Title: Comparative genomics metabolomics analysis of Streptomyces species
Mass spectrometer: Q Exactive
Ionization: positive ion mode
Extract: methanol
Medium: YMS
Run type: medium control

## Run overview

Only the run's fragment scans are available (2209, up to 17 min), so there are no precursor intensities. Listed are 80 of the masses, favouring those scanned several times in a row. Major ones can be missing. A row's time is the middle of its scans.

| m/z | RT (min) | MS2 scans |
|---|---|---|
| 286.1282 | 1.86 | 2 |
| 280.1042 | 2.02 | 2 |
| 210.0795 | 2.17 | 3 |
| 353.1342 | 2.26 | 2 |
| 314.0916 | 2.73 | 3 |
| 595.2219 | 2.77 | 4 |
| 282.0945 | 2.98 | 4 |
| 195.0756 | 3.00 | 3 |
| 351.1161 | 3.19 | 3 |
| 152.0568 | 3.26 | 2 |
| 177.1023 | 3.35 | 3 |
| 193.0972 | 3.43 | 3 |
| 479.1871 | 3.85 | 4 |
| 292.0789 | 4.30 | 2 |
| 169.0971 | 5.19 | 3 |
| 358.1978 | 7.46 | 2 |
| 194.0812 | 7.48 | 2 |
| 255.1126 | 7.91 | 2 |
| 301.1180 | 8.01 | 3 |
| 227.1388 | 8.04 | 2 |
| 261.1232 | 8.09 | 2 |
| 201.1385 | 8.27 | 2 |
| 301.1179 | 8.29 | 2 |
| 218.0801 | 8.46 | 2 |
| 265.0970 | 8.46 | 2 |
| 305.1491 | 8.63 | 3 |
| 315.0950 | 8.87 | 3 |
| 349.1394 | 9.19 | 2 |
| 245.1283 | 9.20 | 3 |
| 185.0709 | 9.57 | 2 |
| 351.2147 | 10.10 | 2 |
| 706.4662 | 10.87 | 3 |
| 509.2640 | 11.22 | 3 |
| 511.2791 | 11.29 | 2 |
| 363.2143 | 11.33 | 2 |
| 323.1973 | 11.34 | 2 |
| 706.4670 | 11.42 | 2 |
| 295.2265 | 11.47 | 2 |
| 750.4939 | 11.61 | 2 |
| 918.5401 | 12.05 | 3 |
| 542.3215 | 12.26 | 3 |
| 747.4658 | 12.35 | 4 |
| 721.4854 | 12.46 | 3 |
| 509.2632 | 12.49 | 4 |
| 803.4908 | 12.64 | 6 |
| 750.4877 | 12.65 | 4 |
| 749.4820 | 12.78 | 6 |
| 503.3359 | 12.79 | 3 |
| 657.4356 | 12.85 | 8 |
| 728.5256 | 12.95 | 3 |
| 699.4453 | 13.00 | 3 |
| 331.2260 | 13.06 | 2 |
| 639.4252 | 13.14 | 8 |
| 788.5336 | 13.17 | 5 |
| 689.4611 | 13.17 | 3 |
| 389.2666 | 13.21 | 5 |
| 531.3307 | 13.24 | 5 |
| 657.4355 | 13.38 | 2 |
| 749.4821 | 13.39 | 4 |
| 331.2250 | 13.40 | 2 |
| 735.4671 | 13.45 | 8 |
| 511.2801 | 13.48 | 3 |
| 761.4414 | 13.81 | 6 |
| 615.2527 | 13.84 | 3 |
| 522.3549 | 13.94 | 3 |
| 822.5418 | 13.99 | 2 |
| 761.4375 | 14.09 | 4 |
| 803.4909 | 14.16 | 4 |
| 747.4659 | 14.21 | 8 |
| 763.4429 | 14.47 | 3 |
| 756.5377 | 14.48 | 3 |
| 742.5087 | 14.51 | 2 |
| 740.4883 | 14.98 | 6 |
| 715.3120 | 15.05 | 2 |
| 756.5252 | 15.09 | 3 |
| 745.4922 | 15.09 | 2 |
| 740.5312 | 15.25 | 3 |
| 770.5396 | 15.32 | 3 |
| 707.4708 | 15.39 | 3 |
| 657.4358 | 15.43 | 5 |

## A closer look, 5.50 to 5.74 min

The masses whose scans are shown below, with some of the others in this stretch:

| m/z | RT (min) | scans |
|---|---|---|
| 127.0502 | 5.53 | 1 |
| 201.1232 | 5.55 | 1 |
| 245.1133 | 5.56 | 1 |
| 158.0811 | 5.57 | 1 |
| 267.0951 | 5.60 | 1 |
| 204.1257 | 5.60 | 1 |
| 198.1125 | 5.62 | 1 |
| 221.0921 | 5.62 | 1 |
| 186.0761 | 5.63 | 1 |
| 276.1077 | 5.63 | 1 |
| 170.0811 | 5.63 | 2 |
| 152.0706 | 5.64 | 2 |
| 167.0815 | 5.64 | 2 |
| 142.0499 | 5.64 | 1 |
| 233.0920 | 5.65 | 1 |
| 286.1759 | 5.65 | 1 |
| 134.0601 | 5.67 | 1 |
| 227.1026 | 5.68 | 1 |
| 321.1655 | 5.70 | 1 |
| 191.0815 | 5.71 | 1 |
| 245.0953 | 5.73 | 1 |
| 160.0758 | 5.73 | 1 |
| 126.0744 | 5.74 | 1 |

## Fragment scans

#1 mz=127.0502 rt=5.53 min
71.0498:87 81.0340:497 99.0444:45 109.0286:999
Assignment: Ion C5H7N2O2+, likely [M+H]+ of C5H6N2O2; structure open. Much of the strong signal is not assigned to this ion.

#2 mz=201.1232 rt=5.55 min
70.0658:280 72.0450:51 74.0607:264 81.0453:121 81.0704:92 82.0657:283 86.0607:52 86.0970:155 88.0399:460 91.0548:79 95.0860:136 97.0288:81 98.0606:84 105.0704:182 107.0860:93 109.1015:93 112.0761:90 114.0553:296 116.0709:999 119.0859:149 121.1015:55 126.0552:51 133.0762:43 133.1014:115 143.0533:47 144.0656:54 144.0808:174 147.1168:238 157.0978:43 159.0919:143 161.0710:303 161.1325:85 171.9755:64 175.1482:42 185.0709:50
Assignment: Composition C9H17N2O3+; not identified further. (p = 0.99).
Fragment ions:
- 157.0978: C7H13N2O2+
- 144.0656: C6H10NO3+
- 133.0762: C8H9N2+
- 126.0552: C6H8NO2+
- 116.0709: C5H10NO2+
- 114.0553: C5H8NO2+
- 112.0761: C6H10NO+
- 109.1015: C8H13+
- 107.0860: C8H11+
- 105.0704: C8H9+
- 98.0606: C5H8NO+
- 97.0288: C5H5O2+
- 95.0860: C7H11+
- 91.0548: C7H7+
- 88.0399: C3H6NO2+
- 86.0970: C5H12N+
- 86.0607: C4H8NO+
- 82.0657: C5H8N+
- 81.0704: C6H9+
- 81.0453: C4H5N2+
- 74.0607: C3H8NO+
- 72.0450: C3H6NO+
- 70.0658: C4H8N+

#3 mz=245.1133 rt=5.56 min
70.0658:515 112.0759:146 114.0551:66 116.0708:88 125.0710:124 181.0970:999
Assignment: Ion C10H17N2O5+, likely [M+H]+ of C10H16N2O5; structure open. (p = 0.93).
Fragment ions:
- 181.0970: C9H13N2O2+
- 125.0710: C6H9N2O+
- 116.0708: C5H10NO2+
- 114.0551: C5H8NO2+
- 112.0759: C6H10NO+
- 70.0658: C4H8N+
Structure candidates for C10H16N2O5 [M+H]+, most likely first:
- CC(=O)N1CCCC1C(=O)NC(CO)C(=O)O (in silico), p=0.09
- Prolylglutamic acid, O=C(O)CCC(NC(=O)C1CCCN1)C(=O)O, p=0.03
- other, p=0.88

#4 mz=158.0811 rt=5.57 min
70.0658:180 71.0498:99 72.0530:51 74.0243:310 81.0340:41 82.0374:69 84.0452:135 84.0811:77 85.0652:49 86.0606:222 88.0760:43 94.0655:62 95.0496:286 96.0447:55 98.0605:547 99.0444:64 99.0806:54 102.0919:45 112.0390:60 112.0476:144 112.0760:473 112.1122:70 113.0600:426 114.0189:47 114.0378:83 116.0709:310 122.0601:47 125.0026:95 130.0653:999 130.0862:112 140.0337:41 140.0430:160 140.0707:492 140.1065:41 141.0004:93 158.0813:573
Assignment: Composition C7H12NO3+; not identified further. (p = 0.98).
Fragment ions:
- 158.0813: C7H12NO3+ (precursor)
- 140.0707: C7H10NO2+
- 130.0862: C6H12NO2+
- 122.0601: C7H8NO+
- 116.0709: C5H10NO2+
- 114.0189: C4H4NO3+
- 113.0600: C6H9O2+
- 112.0760: C6H10NO+
- 112.0390: C5H6NO2+
- 102.0919: C5H12NO+
- 99.0806: C6H11O+
- 99.0444: C5H7O2+
- 98.0605: C5H8NO+
- 96.0447: C5H6NO+
- 95.0496: C6H7O+
- 94.0655: C6H8N+
- 88.0760: C4H10NO+
- 86.0606: C4H8NO+
- 85.0652: C5H9O+
- 84.0811: C5H10N+
- 84.0452: C4H6NO+
- 81.0340: C5H5O+
- 74.0243: C2H4NO2+
- 71.0498: C4H7O+
- 70.0658: C4H8N+

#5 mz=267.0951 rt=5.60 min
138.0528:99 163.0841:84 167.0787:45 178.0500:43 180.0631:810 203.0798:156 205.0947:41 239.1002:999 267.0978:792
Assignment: Elutes with scan 3, and the two masses fit one molecule, C10H16N2O5, as [M+H]+ there and [M+Na]+ here. Without that clue: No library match. Tentative formulas, best first: C10H16N2NaO5+ 0.18. Losses from the precursor: CO to 239.1002, CH2O2 + H2O to 203.0798.

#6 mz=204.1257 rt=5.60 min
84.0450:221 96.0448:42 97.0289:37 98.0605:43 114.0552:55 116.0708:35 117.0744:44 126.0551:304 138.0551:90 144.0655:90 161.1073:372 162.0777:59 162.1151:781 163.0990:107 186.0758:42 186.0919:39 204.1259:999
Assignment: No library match. No confident formula. Losses from the precursor: C2H2O to 162.1151. Small ions: 162.0777 C7H8N5+, 161.1073 C10H13N2+.

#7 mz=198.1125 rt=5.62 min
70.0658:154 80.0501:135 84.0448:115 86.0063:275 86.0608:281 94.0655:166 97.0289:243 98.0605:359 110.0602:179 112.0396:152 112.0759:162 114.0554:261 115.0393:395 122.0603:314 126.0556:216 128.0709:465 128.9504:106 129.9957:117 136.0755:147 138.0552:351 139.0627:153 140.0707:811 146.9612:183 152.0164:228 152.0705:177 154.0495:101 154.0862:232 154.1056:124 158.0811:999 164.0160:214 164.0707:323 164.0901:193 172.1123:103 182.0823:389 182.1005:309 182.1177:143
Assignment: Ion C10H16NO3+, likely [M+H]+ of C10H15NO3; structure open. (p = 0.81).
Fragment ions:
- 182.0823: C9H12NO3+
- 164.0707: C9H10NO2+
- 158.0811: C7H12NO3+
- 154.0862: C8H12NO2+
- 154.0495: C7H8NO3+
- 152.0705: C8H10NO2+
- 140.0707: C7H10NO2+
- 139.0627: C7H9NO2+•
- 138.0552: C7H8NO2+
- 136.0755: C8H10NO+
- 128.0709: C6H10NO2+
- 126.0556: C6H8NO2+
- 122.0603: C7H8NO+
- 115.0393: C5H7O3+
- 114.0554: C5H8NO2+
- 112.0759: C6H10NO+
- 112.0396: C5H6NO2+
- 110.0602: C6H8NO+
- 98.0605: C5H8NO+
- 97.0289: C5H5O2+
- 94.0655: C6H8N+
- 86.0608: C4H8NO+
- 84.0448: C4H6NO+
- 80.0501: C5H6N+
- 70.0658: C4H8N+

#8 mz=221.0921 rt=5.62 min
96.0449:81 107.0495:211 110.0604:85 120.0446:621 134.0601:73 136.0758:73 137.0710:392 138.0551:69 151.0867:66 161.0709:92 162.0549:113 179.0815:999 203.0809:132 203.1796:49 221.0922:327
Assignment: Composition C11H13N2O3+; not identified further. (p = 0.99).
Fragment ions:
- 221.0922: C11H13N2O3+ (precursor)
- 203.0809: C11H11N2O2+
- 179.0815: C9H11N2O2+
- 162.0549: C9H8NO2+
- 161.0709: C9H9N2O+
- 151.0867: C8H11N2O+
- 138.0551: C7H8NO2+
- 137.0710: C7H9N2O+
- 136.0758: C8H10NO+
- 134.0601: C8H8NO+
- 120.0446: C7H6NO+
- 110.0604: C6H8NO+
- 107.0495: C7H7O+
- 96.0449: C5H6NO+

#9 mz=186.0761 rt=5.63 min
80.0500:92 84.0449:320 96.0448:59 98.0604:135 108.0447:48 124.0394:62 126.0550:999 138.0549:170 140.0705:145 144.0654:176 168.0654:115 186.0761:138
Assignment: Composition C8H12NO4+; not identified further. (p = 1.00).
Fragment ions:
- 186.0761: C8H12NO4+ (precursor)
- 168.0654: C8H10NO3+
- 144.0654: C6H10NO3+
- 140.0705: C7H10NO2+
- 138.0549: C7H8NO2+
- 126.0550: C6H8NO2+
- 124.0394: C6H6NO2+
- 108.0447: C6H6NO+
- 98.0604: C5H8NO+
- 96.0448: C5H6NO+
- 84.0449: C4H6NO+
- 80.0500: C5H6N+

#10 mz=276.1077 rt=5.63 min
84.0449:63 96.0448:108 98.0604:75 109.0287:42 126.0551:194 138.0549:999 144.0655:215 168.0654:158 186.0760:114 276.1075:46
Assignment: Composition C11H18NO7+; not identified further. (p = 1.00). Likely class: Organooxygen compounds.
Fragment ions:
- 276.1075: C11H18NO7+ (precursor)
- 186.0760: C8H12NO4+
- 168.0654: C8H10NO3+
- 144.0655: C6H10NO3+
- 138.0549: C7H8NO2+
- 126.0551: C6H8NO2+
- 109.0287: C6H5O2+
- 98.0604: C5H8NO+
- 96.0448: C5H6NO+
- 84.0449: C4H6NO+

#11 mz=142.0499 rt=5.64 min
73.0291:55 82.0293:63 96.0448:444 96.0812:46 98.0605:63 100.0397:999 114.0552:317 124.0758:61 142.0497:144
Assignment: Composition C6H8NO3+; not identified further. (p = 0.99).
Fragment ions:
- 142.0497: C6H8NO3+ (precursor)
- 114.0552: C5H8NO2+
- 100.0397: C4H6NO2+
- 98.0605: C5H8NO+
- 96.0448: C5H6NO+
- 82.0293: C4H4NO+
- 73.0291: C3H5O2+

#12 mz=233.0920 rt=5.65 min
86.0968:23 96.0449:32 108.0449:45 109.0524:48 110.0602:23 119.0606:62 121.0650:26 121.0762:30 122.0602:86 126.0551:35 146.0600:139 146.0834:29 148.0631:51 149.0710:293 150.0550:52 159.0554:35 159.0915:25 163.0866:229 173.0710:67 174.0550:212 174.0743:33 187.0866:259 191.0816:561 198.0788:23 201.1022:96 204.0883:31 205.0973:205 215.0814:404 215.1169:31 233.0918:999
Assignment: Ion C12H13N2O3+, likely [M+H]+ of C12H12N2O3; structure open. (p = 0.91).
Fragment ions:
- 233.0918: C12H13N2O3+ (precursor)
- 215.0814: C12H11N2O2+
- 205.0973: C11H13N2O2+
- 191.0816: C10H11N2O2+
- 187.0866: C11H11N2O+
- 174.0550: C10H8NO2+
- 173.0710: C10H9N2O+
- 163.0866: C9H11N2O+
- 159.0915: C10H11N2+
- 159.0554: C9H7N2O+
- 150.0550: C8H8NO2+
- 149.0710: C8H9N2O+
- 146.0600: C9H8NO+
- 126.0551: C6H8NO2+
- 122.0602: C7H8NO+
- 121.0762: C7H9N2+
- 121.0650: C8H9O+
- 119.0606: C7H7N2+
- 110.0602: C6H8NO+
- 108.0449: C6H6NO+
- 96.0449: C5H6NO+

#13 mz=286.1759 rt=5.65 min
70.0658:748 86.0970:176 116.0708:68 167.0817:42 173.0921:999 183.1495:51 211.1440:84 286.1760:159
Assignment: [M+H]+ of C13H23N3O4; a weak lead is Ile-Pro-Gly, CCC(C)C(N)C(=O)N1CCCC1C(=O)NCC(=O)O or something close to it. (p = 0.51). Likely class: Carboxylic acids and derivatives.
Fragment ions:
- 286.1760: C13H24N3O4+ (precursor)
- 211.1440: C11H19N2O2+
- 183.1495: C10H19N2O+
- 173.0921: C7H13N2O3+
- 167.0817: C8H11N2O2+
- 116.0708: C5H10NO2+
- 86.0970: C5H12N+
- 70.0658: C4H8N+

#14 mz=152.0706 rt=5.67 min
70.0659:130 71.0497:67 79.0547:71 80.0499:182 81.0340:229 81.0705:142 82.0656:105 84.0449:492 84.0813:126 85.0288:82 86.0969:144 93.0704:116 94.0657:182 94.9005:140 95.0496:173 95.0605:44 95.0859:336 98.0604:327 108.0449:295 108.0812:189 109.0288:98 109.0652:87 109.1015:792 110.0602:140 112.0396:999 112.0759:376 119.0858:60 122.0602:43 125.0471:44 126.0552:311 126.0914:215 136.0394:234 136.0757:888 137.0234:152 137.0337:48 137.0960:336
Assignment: Composition C8H10NO2+; not identified further. (p = 0.99).
Fragment ions:
- 136.0394: C7H6NO2+
- 126.0552: C6H8NO2+
- 122.0602: C7H8NO+
- 112.0396: C5H6NO2+
- 110.0602: C6H8NO+
- 109.0652: C7H9O+
- 109.0288: C6H5O2+
- 108.0812: C7H10N+
- 108.0449: C6H6NO+
- 98.0604: C5H8NO+
- 95.0496: C6H7O+
- 94.0657: C6H8N+
- 93.0704: C7H9+
- 85.0288: C4H5O2+
- 84.0449: C4H6NO+
- 82.0656: C5H8N+
- 81.0705: C6H9+
- 81.0340: C5H5O+
- 80.0499: C5H6N+
- 79.0547: C6H7+
- 71.0497: C4H7O+
- 70.0659: C4H8N+

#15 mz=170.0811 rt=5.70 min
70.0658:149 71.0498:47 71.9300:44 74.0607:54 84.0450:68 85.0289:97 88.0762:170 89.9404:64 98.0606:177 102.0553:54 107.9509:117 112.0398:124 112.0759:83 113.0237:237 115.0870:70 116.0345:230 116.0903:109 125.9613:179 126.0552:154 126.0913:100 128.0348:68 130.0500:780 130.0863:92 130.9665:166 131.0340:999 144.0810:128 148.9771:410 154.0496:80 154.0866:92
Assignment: Ion C8H12NO3+, likely [M+H]+ of C8H11NO3; structure open. Much of the strong signal is not assigned to this ion.

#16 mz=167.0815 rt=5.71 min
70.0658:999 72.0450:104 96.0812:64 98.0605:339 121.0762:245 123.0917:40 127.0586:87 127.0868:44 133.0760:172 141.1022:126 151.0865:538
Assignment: Composition C8H11N2O2+; not identified further. (p = 0.95).
Fragment ions:
- 123.0917: C7H11N2+
- 121.0762: C7H9N2+
- 98.0605: C5H8NO+
- 96.0812: C6H10N+
- 72.0450: C3H6NO+
- 70.0658: C4H8N+

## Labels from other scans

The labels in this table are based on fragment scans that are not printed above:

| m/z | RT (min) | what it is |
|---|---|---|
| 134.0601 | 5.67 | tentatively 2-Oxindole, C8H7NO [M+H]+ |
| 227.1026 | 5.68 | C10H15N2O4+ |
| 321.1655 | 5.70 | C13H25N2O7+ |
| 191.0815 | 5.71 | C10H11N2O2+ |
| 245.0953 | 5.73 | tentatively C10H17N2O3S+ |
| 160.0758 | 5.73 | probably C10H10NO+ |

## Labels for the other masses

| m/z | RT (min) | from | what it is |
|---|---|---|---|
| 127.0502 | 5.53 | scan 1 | probably C5H6N2O2 [M+H]+ (the spectrum may be mixed) |
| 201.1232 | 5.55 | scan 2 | C9H17N2O3+ |
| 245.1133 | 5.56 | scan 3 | probably C10H16N2O5 [M+H]+ |
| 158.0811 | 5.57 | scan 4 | C7H12NO3+ |
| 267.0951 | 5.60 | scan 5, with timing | probably [M+Na]+ of the molecule that gives 245.1133 (C10H16N2O5) |
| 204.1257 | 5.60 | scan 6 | unknown |
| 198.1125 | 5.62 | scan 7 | probably C10H15NO3 [M+H]+ |
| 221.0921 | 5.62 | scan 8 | C11H13N2O3+ |
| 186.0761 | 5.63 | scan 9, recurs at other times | C8H12NO4+ (perhaps background, or a peak's tail) |
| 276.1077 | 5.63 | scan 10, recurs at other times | C11H18NO7+ (perhaps background, or a peak's tail) |
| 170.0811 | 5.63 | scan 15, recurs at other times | probably C8H11NO3 [M+H]+ (the spectrum may be mixed) (perhaps background, or a peak's tail) |
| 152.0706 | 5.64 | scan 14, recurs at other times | C8H10NO2+ (perhaps background, or a peak's tail) |
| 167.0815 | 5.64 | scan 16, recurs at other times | C8H11N2O2+ (perhaps background, or a peak's tail) |
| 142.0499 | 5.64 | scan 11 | C6H8NO3+ |
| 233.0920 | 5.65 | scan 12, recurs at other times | probably C12H12N2O3 [M+H]+ (perhaps background, or a peak's tail) |
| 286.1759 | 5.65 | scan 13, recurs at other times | tentatively Ile-Pro-Gly or an isomer, C13H23N3O4 [M+H]+ (perhaps background, or a peak's tail) |
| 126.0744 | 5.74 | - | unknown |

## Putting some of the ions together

- At 5.56 min, 2 masses probably come from one molecule, C10H16N2O5: 245.1133 [M+H]+ and 267.0951 [M+Na]+.